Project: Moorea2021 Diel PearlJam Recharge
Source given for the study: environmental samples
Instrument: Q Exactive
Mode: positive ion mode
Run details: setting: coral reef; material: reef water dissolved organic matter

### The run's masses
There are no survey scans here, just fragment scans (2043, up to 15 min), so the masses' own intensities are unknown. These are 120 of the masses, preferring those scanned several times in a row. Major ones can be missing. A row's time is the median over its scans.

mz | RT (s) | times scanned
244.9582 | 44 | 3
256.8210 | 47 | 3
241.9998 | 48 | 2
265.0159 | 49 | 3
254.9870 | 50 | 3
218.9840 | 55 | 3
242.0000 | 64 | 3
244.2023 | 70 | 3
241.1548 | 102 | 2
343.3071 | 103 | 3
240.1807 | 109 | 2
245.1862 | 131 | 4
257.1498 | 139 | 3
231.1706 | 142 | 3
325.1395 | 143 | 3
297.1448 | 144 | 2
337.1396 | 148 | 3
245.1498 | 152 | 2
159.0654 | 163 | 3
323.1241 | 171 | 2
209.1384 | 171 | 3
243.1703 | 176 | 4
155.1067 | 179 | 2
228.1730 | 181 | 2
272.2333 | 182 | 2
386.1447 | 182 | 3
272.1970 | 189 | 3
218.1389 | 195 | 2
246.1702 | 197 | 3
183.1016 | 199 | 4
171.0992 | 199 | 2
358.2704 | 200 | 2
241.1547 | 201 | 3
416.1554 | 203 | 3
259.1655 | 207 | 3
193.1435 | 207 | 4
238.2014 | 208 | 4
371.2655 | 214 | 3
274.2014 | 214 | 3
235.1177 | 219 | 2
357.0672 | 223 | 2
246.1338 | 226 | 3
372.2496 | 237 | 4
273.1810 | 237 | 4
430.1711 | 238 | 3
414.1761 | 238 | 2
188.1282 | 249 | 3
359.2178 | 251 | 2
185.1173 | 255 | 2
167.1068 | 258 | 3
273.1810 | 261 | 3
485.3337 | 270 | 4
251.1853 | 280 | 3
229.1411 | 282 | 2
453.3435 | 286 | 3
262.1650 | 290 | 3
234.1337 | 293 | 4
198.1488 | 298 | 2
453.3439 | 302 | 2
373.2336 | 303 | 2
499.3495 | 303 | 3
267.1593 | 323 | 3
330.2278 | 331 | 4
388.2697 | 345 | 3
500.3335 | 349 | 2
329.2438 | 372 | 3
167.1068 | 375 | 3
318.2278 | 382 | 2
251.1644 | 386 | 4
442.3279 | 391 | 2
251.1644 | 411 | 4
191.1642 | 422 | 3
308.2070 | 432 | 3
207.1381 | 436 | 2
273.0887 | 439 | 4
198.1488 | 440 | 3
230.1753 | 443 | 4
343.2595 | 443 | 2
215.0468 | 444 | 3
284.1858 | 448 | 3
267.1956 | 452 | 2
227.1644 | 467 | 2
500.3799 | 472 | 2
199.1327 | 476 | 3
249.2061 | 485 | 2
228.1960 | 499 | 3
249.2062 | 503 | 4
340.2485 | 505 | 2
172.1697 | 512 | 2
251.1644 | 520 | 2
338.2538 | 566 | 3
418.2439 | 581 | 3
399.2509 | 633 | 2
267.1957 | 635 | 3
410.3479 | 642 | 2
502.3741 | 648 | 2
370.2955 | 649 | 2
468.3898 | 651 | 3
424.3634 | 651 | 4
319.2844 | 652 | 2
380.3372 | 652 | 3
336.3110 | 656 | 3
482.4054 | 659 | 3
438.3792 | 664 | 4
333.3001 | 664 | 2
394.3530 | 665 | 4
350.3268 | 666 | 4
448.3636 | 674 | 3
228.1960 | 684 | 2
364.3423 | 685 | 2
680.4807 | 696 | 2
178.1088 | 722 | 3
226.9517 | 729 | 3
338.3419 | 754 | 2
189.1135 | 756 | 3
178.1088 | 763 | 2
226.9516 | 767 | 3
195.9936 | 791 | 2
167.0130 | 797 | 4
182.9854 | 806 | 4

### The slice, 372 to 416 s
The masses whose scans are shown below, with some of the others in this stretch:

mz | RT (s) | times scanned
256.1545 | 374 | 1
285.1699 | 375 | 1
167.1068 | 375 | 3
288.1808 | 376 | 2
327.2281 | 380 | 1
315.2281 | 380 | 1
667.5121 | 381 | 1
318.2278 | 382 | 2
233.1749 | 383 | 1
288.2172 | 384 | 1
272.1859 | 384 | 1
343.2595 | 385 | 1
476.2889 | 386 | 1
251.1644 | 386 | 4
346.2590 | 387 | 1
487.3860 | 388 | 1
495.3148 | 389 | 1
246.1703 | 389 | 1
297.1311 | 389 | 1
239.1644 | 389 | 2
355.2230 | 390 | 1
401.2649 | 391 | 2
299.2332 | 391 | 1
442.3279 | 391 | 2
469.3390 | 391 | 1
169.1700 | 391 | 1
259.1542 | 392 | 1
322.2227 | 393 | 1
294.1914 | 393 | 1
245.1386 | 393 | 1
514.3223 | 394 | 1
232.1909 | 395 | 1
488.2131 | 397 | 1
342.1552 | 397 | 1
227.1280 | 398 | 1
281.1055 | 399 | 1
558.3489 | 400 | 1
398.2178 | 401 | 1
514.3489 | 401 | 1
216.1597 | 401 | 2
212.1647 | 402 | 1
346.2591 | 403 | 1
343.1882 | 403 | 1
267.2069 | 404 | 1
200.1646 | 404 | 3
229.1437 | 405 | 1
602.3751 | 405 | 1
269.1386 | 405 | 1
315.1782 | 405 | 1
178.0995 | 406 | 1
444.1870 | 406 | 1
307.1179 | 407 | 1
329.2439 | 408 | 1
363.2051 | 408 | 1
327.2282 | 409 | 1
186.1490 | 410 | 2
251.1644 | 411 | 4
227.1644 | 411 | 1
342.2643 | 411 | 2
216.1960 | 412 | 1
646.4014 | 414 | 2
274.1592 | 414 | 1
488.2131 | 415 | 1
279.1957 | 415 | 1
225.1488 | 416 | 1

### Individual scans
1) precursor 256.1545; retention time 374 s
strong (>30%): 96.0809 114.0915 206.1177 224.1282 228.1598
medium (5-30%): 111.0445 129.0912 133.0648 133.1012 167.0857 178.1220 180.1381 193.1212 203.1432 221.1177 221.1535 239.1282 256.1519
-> The ion is C13H22NO4+. Confidence 0.98.
Annotated peaks:
m/z 256.1519 C13H22NO4+ (precursor)
m/z 239.1282 C13H19O4+
m/z 228.1598 C12H22NO3+
m/z 224.1282 C12H18NO3+
m/z 221.1177 C13H17O3+
m/z 206.1177 C12H16NO2+
m/z 180.1381 C11H18NO+
m/z 178.1220 C11H16NO+
m/z 167.0857 C13H11+
m/z 133.1012 C10H13+
m/z 133.0648 C9H9O+
m/z 129.0912 C7H13O2+
m/z 114.0915 C6H12NO+
m/z 111.0445 C6H7O2+
m/z 96.0809 C6H10N+

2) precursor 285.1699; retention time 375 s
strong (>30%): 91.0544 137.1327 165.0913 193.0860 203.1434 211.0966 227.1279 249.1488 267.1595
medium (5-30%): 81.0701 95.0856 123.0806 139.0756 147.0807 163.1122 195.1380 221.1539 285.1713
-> The ion is C15H25O5+. Confidence 1.00.
Annotated peaks:
m/z 285.1713 C15H25O5+ (precursor)
m/z 267.1595 C15H23O4+
m/z 249.1488 C15H21O3+
m/z 227.1279 C12H19O4+
m/z 221.1539 C14H21O2+
m/z 211.0966 C11H15O4+
m/z 203.1434 C14H19O+
m/z 195.1380 C12H19O2+
m/z 165.0913 C10H13O2+
m/z 163.1122 C11H15O+
m/z 147.0807 C10H11O+
m/z 139.0756 C8H11O2+
m/z 137.1327 C10H17+
m/z 123.0806 C8H11O+
m/z 95.0856 C7H11+
m/z 91.0544 C7H7+
m/z 81.0701 C6H9+

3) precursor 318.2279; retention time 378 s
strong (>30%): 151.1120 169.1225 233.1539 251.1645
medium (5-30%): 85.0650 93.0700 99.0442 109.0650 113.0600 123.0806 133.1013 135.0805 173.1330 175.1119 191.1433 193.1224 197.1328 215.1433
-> Ion C16H32NO5+, likely [M+NH4]+ of C16H28O5; structure open. Confidence 0.91.
Annotated peaks:
m/z 251.1645 C15H23O3+
m/z 233.1539 C15H21O2+
m/z 215.1433 C15H19O+
m/z 191.1433 C13H19O+
m/z 173.1330 C13H17+
m/z 169.1225 C10H17O2+
m/z 151.1120 C10H15O+
m/z 135.0805 C9H11O+
m/z 133.1013 C10H13+
m/z 123.0806 C8H11O+
m/z 113.0600 C6H9O2+
m/z 109.0650 C7H9O+
m/z 99.0442 C5H7O2+
m/z 93.0700 C7H9+
m/z 85.0650 C5H9O+

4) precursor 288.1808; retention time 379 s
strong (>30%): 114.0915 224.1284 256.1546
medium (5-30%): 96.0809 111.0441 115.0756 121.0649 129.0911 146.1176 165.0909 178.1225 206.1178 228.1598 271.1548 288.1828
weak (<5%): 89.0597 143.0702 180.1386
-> The ion is C14H26NO5+. Confidence 1.00. Class: Fatty Acyls.
Annotated peaks:
m/z 288.1828 C14H26NO5+ (precursor)
m/z 271.1548 C14H23O5+
m/z 256.1546 C13H22NO4+
m/z 228.1598 C12H22NO3+
m/z 224.1284 C12H18NO3+
m/z 206.1178 C12H16NO2+
m/z 180.1386 C11H18NO+
m/z 178.1225 C11H16NO+
m/z 146.1176 C7H16NO2+
m/z 143.0702 C7H11O3+
m/z 129.0911 C7H13O2+
m/z 121.0649 C8H9O+
m/z 115.0756 C6H11O2+
m/z 114.0915 C6H12NO+
m/z 111.0441 C6H7O2+
m/z 96.0809 C6H10N+
m/z 89.0597 C4H9O2+

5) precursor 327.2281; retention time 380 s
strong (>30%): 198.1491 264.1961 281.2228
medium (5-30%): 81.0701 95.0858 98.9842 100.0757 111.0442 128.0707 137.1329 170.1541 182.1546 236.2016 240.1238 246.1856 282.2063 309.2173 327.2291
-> Ion C17H31N2O4+, likely [M+H]+ of C17H30N2O4; structure open. Confidence 0.84.
Annotated peaks:
m/z 327.2291 C17H31N2O4+ (precursor)
m/z 309.2173 C17H29N2O3+
m/z 282.2063 C16H28NO3+
m/z 281.2228 C16H29N2O2+
m/z 264.1961 C16H26NO2+
m/z 246.1856 C16H24NO+
m/z 240.1238 C12H18NO4+
m/z 236.2016 C15H26NO+
m/z 198.1491 C11H20NO2+
m/z 182.1546 C11H20NO+
m/z 170.1541 C10H20NO+
m/z 137.1329 C10H17+
m/z 128.0707 C6H10NO2+
m/z 111.0442 C6H7O2+
m/z 100.0757 C5H10NO+
m/z 95.0858 C7H11+
m/z 81.0701 C6H9+

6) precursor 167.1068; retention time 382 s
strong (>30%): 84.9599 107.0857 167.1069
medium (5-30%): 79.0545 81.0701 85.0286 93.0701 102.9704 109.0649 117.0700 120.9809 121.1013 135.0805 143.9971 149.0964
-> Ion C10H15O2+, likely [M+H]+ of C10H14O2; structure open. Confidence 0.82.
Annotated peaks:
m/z 167.1069 C10H15O2+ (precursor)
m/z 149.0964 C10H13O+
m/z 135.0805 C9H11O+
m/z 121.1013 C9H13+
m/z 117.0700 C9H9+
m/z 109.0649 C7H9O+
m/z 107.0857 C8H11+
m/z 93.0701 C7H9+
m/z 85.0286 C4H5O2+
m/z 81.0701 C6H9+
m/z 79.0545 C6H7+

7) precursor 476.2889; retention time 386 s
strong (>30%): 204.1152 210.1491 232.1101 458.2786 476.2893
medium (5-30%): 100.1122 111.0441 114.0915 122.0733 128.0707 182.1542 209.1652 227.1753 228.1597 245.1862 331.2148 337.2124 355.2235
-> Precursor loses H2O to 458.2786. Small ions: 128.0707 C6H10NO2+, 114.0915 C6H12NO+, 111.0441 C6H7O2+, 100.1122 C6H14N+. Tentative formulas, best first: C22H43N3O6P+ 0.20.

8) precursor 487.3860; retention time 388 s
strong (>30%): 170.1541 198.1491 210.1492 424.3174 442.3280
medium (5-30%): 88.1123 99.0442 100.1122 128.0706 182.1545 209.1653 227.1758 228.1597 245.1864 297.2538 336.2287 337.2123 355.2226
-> Ion C25H51N4O5+, likely [M+NH4]+ of C25H47N3O5; structure open. Confidence 0.86.
Annotated peaks:
m/z 442.3280 C23H44N3O5+
m/z 424.3174 C23H42N3O4+
m/z 297.2538 C17H33N2O2+
m/z 245.1864 C12H25N2O3+
m/z 228.1597 C12H22NO3+
m/z 227.1758 C12H23N2O2+
m/z 210.1492 C12H20NO2+
m/z 209.1653 C12H21N2O+
m/z 198.1491 C11H20NO2+
m/z 182.1545 C11H20NO+
m/z 170.1541 C10H20NO+
m/z 128.0706 C6H10NO2+
m/z 100.1122 C6H14N+
m/z 99.0442 C5H7O2+
m/z 88.1123 C5H14N+

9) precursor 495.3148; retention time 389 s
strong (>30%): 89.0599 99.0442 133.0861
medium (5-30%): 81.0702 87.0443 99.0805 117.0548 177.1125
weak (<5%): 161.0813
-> Small ions: 133.0861 C6H13O3+, 117.0548 C5H9O3+, 99.0805 C6H11O+, 99.0442 C5H7O2+, 89.0599 C4H9O2+, 87.0443 C4H7O2+, 81.0702 C6H9+.

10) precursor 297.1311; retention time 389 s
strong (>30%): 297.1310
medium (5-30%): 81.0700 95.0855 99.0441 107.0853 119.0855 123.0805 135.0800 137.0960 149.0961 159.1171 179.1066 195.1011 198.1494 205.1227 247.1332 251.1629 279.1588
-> Tentative composition C13H22NaO6+. Another ion of the same compound would help confirm this. Confidence 0.88.
Annotated peaks:
m/z 297.1310 C13H22NaO6+ (precursor)
m/z 205.1227 C13H17O2+
m/z 195.1011 C11H15O3+
m/z 179.1066 C11H15O2+
m/z 159.1171 C12H15+
m/z 149.0961 C10H13O+
m/z 137.0960 C9H13O+
m/z 135.0800 C9H11O+
m/z 123.0805 C8H11O+
m/z 119.0855 C9H11+
m/z 107.0853 C8H11+
m/z 99.0441 C5H7O2+
m/z 95.0855 C7H11+
m/z 81.0700 C6H9+

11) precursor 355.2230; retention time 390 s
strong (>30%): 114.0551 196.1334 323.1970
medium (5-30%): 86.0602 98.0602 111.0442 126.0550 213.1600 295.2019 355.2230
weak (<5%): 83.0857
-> Ion C18H31N2O5+, likely [M+H]+ of C18H30N2O5; structure open. Confidence 0.78.
Annotated peaks:
m/z 355.2230 C18H31N2O5+ (precursor)
m/z 323.1970 C17H27N2O4+
m/z 295.2019 C16H27N2O3+
m/z 213.1600 C11H21N2O2+
m/z 196.1334 C11H18NO2+
m/z 126.0550 C6H8NO2+
m/z 114.0551 C5H8NO2+
m/z 111.0442 C6H7O2+
m/z 98.0602 C5H8NO+
m/z 86.0602 C4H8NO+
m/z 83.0857 C6H11+

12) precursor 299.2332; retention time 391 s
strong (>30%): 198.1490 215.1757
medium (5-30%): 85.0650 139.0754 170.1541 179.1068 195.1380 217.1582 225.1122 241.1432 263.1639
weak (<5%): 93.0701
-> Ion C16H31N2O3+, likely [M+H]+ of C16H30N2O3; structure open. Confidence 0.89.
Annotated peaks:
m/z 217.1582 C15H21O+
m/z 215.1757 C11H23N2O2+
m/z 198.1490 C11H20NO2+
m/z 195.1380 C12H19O2+
m/z 170.1541 C10H20NO+
m/z 139.0754 C8H11O2+
m/z 93.0701 C7H9+
m/z 85.0650 C5H9O+

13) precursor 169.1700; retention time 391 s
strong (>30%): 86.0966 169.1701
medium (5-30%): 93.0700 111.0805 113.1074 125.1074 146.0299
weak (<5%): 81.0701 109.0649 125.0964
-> Ion C10H21N2+, likely [M+H]+ of C10H20N2; structure open. Confidence 0.86.
Annotated peaks:
m/z 169.1701 C10H21N2+ (precursor)
m/z 125.1074 C7H13N2+
m/z 113.1074 C6H13N2+
m/z 86.0966 C5H12N+
m/z 81.0701 C6H9+

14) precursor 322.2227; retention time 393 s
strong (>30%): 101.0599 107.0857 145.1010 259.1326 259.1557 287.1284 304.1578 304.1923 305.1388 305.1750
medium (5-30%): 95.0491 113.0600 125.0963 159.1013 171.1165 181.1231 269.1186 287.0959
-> Tentative composition C15H32NO6+. This scan alone may not settle the call.

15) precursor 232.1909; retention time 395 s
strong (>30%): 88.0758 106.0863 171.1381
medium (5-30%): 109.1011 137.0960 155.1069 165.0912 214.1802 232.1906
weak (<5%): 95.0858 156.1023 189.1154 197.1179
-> Tentatively N,N-bis(2-hydroxyethyl)octanamide, CCCCCCCC(=O)N(CCO)CCO (C12H25NO3, [M+H]+). Confidence 0.60. Class: Fatty Acyls.
Annotated peaks:
m/z 232.1906 C12H26NO3+ (precursor)
m/z 214.1802 C12H24NO2+
m/z 171.1381 C10H19O2+
m/z 155.1069 C9H15O2+
m/z 137.0960 C9H13O+
m/z 109.1011 C8H13+
m/z 106.0863 C4H12NO2+
m/z 95.0858 C7H11+
m/z 88.0758 C4H10NO+
Candidates for C12H25NO3 [M+H]+, with the chance of each:
N,N-bis(2-hydroxyethyl)octanamide, CCCCCCCC(=O)N(CCO)CCO: 60%
not listed: 40%

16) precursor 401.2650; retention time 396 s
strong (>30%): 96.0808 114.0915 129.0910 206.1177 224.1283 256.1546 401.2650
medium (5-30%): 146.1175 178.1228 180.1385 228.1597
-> Tentatively COC(=O)CCCCCNC(=O)CCCCC(=O)NCCCCCC(=O)OC (C20H36N2O6, [M+H]+). Confidence 0.63. Class: Fatty Acyls.
Annotated peaks:
m/z 401.2650 C20H37N2O6+ (precursor)
m/z 256.1546 C13H22NO4+
m/z 228.1597 C12H22NO3+
m/z 224.1283 C12H18NO3+
m/z 206.1177 C12H16NO2+
m/z 180.1385 C11H18NO+
m/z 178.1228 C11H16NO+
m/z 146.1175 C7H16NO2+
m/z 129.0910 C7H13O2+
m/z 114.0915 C6H12NO+
m/z 96.0808 C6H10N+
Candidates for C20H36N2O6 [M+H]+, with the chance of each:
COC(=O)CCCCCNC(=O)CCCCC(=O)NCCCCCC(=O)OC: 63%
not listed: 37%

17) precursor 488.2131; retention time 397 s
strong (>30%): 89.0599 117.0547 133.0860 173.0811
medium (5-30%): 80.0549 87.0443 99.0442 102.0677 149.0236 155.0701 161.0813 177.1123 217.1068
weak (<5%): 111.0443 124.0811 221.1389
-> Ion C22H34NO11+, likely [M+NH4]+ of C22H30O11; structure open. Confidence 0.86.
Annotated peaks:
m/z 221.1389 C10H21O5+
m/z 217.1068 C10H17O5+
m/z 177.1123 C8H17O4+
m/z 173.0811 C8H13O4+
m/z 161.0813 C7H13O4+
m/z 155.0701 C8H11O3+
m/z 149.0236 C8H5O3+
m/z 133.0860 C6H13O3+
m/z 117.0547 C5H9O3+
m/z 111.0443 C6H7O2+
m/z 99.0442 C5H7O2+
m/z 89.0599 C4H9O2+
m/z 87.0443 C4H7O2+

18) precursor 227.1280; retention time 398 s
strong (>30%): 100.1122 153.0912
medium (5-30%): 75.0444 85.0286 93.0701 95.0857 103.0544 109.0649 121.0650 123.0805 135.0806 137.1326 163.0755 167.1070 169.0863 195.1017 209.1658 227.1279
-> Ion C12H19O4+, likely [M+H]+ of C12H18O4; structure open. Confidence 0.79.
Annotated peaks:
m/z 227.1279 C12H19O4+ (precursor)
m/z 195.1017 C11H15O3+
m/z 169.0863 C9H13O3+
m/z 167.1070 C10H15O2+
m/z 163.0755 C10H11O2+
m/z 153.0912 C9H13O2+
m/z 137.1326 C10H17+
m/z 135.0806 C9H11O+
m/z 123.0805 C8H11O+
m/z 121.0650 C8H9O+
m/z 109.0649 C7H9O+
m/z 103.0544 C8H7+
m/z 95.0857 C7H11+
m/z 93.0701 C7H9+
m/z 85.0286 C4H5O2+
m/z 75.0444 C3H7O2+

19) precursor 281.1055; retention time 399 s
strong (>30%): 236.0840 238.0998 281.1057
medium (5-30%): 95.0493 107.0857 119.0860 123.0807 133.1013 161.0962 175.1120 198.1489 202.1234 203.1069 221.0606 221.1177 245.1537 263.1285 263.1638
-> Tentative composition C14H18ClN2O2+. Confidence 0.78.
Annotated peaks:
m/z 281.1057 C14H18ClN2O2+ (precursor)
m/z 238.0998 C13H17ClNO+
m/z 236.0840 C13H15ClNO+
m/z 203.1069 C13H15O2+
m/z 202.1234 C13H16NO+
m/z 175.1120 C12H15O+
m/z 161.0962 C11H13O+
m/z 133.1013 C10H13+
m/z 123.0807 C8H11O+
m/z 119.0860 C9H11+
m/z 107.0857 C8H11+
m/z 95.0493 C6H7O+

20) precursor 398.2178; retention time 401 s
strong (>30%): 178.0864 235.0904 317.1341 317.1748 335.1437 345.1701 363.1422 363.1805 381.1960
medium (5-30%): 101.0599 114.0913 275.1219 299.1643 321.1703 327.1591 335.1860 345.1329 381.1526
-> The ion is C20H32NO7+. Confidence 1.00.
Annotated peaks:
m/z 363.1805 C20H27O6+
m/z 345.1701 C20H25O5+
m/z 335.1860 C19H27O5+
m/z 327.1591 C20H23O4+
m/z 321.1703 C18H25O5+
m/z 317.1748 C19H25O4+
m/z 299.1643 C19H23O3+
m/z 178.0864 C10H12NO2+
m/z 101.0599 C5H9O2+

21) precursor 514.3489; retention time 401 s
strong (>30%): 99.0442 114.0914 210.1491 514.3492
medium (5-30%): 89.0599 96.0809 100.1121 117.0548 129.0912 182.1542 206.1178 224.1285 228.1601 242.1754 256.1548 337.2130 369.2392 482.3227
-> Tentatively COC(=O)CCCCCNC(=O)CCCCCNC(=O)CCCCCNC(=O)CCCCC(=O)OC or a related isomer (C26H47N3O7, [M+H]+). Confidence 0.51. Class: Fatty Acyls.
Annotated peaks:
m/z 514.3492 C26H48N3O7+ (precursor)
m/z 482.3227 C25H44N3O6+
m/z 369.2392 C19H33N2O5+
m/z 337.2130 C18H29N2O4+
m/z 256.1548 C13H22NO4+
m/z 242.1754 C13H24NO3+
m/z 228.1601 C12H22NO3+
m/z 224.1285 C12H18NO3+
m/z 210.1491 C12H20NO2+
m/z 206.1178 C12H16NO2+
m/z 182.1542 C11H20NO+
m/z 129.0912 C7H13O2+
m/z 117.0548 C5H9O3+
m/z 114.0914 C6H12NO+
m/z 100.1121 C6H14N+
m/z 99.0442 C5H7O2+
m/z 96.0809 C6H10N+
Candidates for C26H47N3O7 [M+H]+, with the chance of each:
COC(=O)CCCCCNC(=O)CCCCCNC(=O)CCCCCNC(=O)CCCCC(=O)OC: 27%
not listed: 73%

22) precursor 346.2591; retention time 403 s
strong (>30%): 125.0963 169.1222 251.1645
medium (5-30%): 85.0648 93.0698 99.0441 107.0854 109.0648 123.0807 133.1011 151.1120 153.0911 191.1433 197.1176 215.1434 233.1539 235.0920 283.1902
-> Ion C18H36NO5+, likely [M+NH4]+ of C18H32O5; structure open. Confidence 0.83.
Annotated peaks:
m/z 283.1902 C16H27O4+
m/z 251.1645 C15H23O3+
m/z 233.1539 C15H21O2+
m/z 215.1434 C15H19O+
m/z 169.1222 C10H17O2+
m/z 153.0911 C9H13O2+
m/z 151.1120 C10H15O+
m/z 133.1011 C10H13+
m/z 125.0963 C8H13O+
m/z 123.0807 C8H11O+
m/z 109.0648 C7H9O+
m/z 107.0854 C8H11+
m/z 99.0441 C5H7O2+
m/z 93.0698 C7H9+
m/z 85.0648 C5H9O+

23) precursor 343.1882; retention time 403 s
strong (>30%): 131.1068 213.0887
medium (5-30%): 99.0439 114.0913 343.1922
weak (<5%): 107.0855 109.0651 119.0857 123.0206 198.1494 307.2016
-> Tentative composition C17H23N6O2+. The call may need more than this one scan. Confidence 0.64.
Annotated peaks:
m/z 213.0887 C10H9N6+
m/z 198.1494 C11H20NO2+
m/z 131.1068 C7H15O2+
m/z 119.0857 C9H11+
m/z 114.0913 C6H12NO+
m/z 109.0651 C7H9O+
m/z 107.0855 C8H11+
m/z 99.0439 C5H7O2+
Candidates for C17H22N6O2 [M+H]+, with the chance of each:
NC(N)=NCCCC1NC(=O)C(Cc2c[nH]c3ccccc23)NC1=O: 22%
not listed: 78%

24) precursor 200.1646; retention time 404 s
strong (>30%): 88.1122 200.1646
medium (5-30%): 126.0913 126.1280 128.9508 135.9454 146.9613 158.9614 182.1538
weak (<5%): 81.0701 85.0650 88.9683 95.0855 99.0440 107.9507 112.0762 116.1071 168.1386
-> Ion C11H22NO2+, likely [M+H]+ of C11H21NO2; structure open. Confidence 0.85.
Annotated peaks:
m/z 200.1646 C11H22NO2+ (precursor)
m/z 182.1538 C11H20NO+
m/z 168.1386 C10H18NO+
m/z 126.1280 C8H16N+
m/z 126.0913 C7H12NO+
m/z 116.1071 C6H14NO+
m/z 112.0762 C6H10NO+
m/z 99.0440 C5H7O2+
m/z 95.0855 C7H11+
m/z 88.1122 C5H14N+
m/z 85.0650 C5H9O+
m/z 81.0701 C6H9+

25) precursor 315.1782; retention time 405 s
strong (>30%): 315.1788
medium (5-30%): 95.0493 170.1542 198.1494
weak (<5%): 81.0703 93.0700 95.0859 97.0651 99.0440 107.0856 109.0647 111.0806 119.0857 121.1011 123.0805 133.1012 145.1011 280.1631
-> Small ions: 170.1542 C10H20NO+, 145.1011 C11H13+, 133.1012 C10H13+, 123.0805 C8H11O+, 121.1011 C9H13+, 119.0857 C9H11+, 111.0806 C7H11O+, 109.0647 C7H9O+, 107.0856 C8H11+, 99.0440 C5H7O2+, 97.0651 C6H9O+, 95.0859 C7H11+, 95.0493 C6H7O+, 93.0700 C7H9+, 81.0703 C6H9+.

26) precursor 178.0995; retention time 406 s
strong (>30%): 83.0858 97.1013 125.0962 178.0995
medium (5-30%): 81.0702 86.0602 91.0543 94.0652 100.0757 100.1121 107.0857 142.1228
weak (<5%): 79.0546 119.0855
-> Tentatively 8-chlorooctanamide, NC(=O)CCCCCCCCl (C8H16ClNO, [M+H]+). Confidence 0.64. Class: Fatty Acyls.
Annotated peaks:
m/z 178.0995 C8H17ClNO+ (precursor)
m/z 142.1228 C8H16NO+
m/z 100.1121 C6H14N+
m/z 100.0757 C5H10NO+
m/z 97.1013 C7H13+
m/z 86.0602 C4H8NO+
m/z 83.0858 C6H11+
m/z 81.0702 C6H9+
m/z 79.0546 C6H7+
Candidates for C8H16ClNO [M+H]+, with the chance of each:
8-chlorooctanamide, NC(=O)CCCCCCCCl: 64%
not listed: 36%

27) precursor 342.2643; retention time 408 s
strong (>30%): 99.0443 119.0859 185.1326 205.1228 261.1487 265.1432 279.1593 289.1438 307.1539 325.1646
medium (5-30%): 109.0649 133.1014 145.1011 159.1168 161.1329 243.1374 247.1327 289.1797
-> Small ions: 133.1014 C10H13+, 119.0859 C9H11+, 109.0649 C7H9O+, 99.0443 C5H7O2+.

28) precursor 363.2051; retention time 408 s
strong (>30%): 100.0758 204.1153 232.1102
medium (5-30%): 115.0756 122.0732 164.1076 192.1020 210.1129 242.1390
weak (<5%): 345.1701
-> Small ions: 164.1076 C10H14NO+, 115.0756 C6H11O2+, 100.0758 C5H10NO+.

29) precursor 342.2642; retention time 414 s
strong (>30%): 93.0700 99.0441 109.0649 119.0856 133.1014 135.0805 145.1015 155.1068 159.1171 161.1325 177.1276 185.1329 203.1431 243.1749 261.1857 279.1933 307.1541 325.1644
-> Tentative composition C19H36NO4+. Confidence 0.52.
Annotated peaks:
m/z 261.1857 C17H25O2+
m/z 243.1749 C17H23O+
m/z 185.1329 C14H17+
m/z 177.1276 C12H17O+
m/z 161.1325 C12H17+
m/z 159.1171 C12H15+
m/z 155.1068 C9H15O2+
m/z 145.1015 C11H13+
m/z 135.0805 C9H11O+
m/z 133.1014 C10H13+
m/z 119.0856 C9H11+
m/z 109.0649 C7H9O+
m/z 99.0441 C5H7O2+
m/z 93.0700 C7H9+

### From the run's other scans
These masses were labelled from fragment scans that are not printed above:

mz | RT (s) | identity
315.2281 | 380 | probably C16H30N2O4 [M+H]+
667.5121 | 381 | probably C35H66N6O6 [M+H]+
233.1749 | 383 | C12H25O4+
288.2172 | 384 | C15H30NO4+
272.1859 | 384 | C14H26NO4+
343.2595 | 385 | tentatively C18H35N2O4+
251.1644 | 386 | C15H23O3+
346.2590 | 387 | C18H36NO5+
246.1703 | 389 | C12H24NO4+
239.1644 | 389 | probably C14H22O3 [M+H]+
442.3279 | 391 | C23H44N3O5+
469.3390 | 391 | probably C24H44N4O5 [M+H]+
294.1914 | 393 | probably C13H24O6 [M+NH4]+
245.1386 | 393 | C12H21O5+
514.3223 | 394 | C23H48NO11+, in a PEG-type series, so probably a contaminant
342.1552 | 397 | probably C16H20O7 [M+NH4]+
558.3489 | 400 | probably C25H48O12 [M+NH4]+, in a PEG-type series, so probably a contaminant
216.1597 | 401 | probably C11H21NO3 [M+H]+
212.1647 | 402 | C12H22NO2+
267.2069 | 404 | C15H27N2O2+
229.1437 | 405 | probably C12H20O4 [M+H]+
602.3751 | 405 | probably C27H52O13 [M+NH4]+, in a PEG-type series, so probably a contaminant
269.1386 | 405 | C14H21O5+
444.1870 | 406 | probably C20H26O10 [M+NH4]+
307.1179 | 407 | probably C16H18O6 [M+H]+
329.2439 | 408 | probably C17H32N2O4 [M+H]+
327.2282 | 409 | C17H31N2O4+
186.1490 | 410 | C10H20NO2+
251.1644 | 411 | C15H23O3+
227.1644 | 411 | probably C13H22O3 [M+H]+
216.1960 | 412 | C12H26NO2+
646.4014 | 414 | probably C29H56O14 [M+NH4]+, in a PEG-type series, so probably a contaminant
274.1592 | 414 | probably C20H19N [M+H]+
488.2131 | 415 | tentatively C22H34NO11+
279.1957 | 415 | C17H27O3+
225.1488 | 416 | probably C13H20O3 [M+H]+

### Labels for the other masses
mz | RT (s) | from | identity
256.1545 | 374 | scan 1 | C13H22NO4+
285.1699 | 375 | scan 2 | C15H25O5+
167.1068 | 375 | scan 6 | probably C10H14O2 [M+H]+
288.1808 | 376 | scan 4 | C14H26NO5+
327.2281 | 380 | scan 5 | probably C17H30N2O4 [M+H]+
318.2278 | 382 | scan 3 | probably C16H28O5 [M+NH4]+
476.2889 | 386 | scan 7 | unknown
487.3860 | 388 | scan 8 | probably C25H47N3O5 [M+NH4]+
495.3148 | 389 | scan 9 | unknown
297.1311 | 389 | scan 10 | tentatively C13H22NaO6+
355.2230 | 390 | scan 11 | probably C18H30N2O5 [M+H]+
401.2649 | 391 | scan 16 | tentatively COC(=O)CCCCCNC(=O)CCCCC(=O)NCCCCCC(=O)OC, C20H36N2O6 [M+H]+, usually a lab contaminant
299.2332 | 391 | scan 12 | probably C16H30N2O3 [M+H]+
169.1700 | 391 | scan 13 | probably C10H20N2 [M+H]+
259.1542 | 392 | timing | probably [M+H-H2O]+ of the molecule that gives 294.1914 (C13H24O6)
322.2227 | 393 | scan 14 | tentatively C15H32NO6+
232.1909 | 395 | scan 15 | tentatively N,N-bis(2-hydroxyethyl)octanamide, C12H25NO3 [M+H]+, usually a lab contaminant
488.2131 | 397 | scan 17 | probably C22H30O11 [M+NH4]+
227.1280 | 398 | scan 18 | probably C12H18O4 [M+H]+
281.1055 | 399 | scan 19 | tentatively C14H18ClN2O2+
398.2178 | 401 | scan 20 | C20H32NO7+
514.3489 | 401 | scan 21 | tentatively COC(=O)CCCCCNC(=O)CCCCCNC(=O)CCCCCNC(=O)CCCCC(=O)OC or an isomer, C26H47N3O7 [M+H]+, usually a lab contaminant
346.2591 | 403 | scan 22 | probably C18H32O5 [M+NH4]+
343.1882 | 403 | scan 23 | tentatively C17H23N6O2+
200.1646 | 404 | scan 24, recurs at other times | probably C11H21NO2 [M+H]+ (perhaps background, or a peak's tail)
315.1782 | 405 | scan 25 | unknown
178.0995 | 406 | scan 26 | tentatively 8-chlorooctanamide, C8H16ClNO [M+H]+
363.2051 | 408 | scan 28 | unknown
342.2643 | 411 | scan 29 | tentatively C19H36NO4+

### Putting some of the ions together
- At 393 s, 2 masses probably come from one molecule, C13H24O6: 294.1914 [M+NH4]+ and 259.1542 [M+H-H2O]+.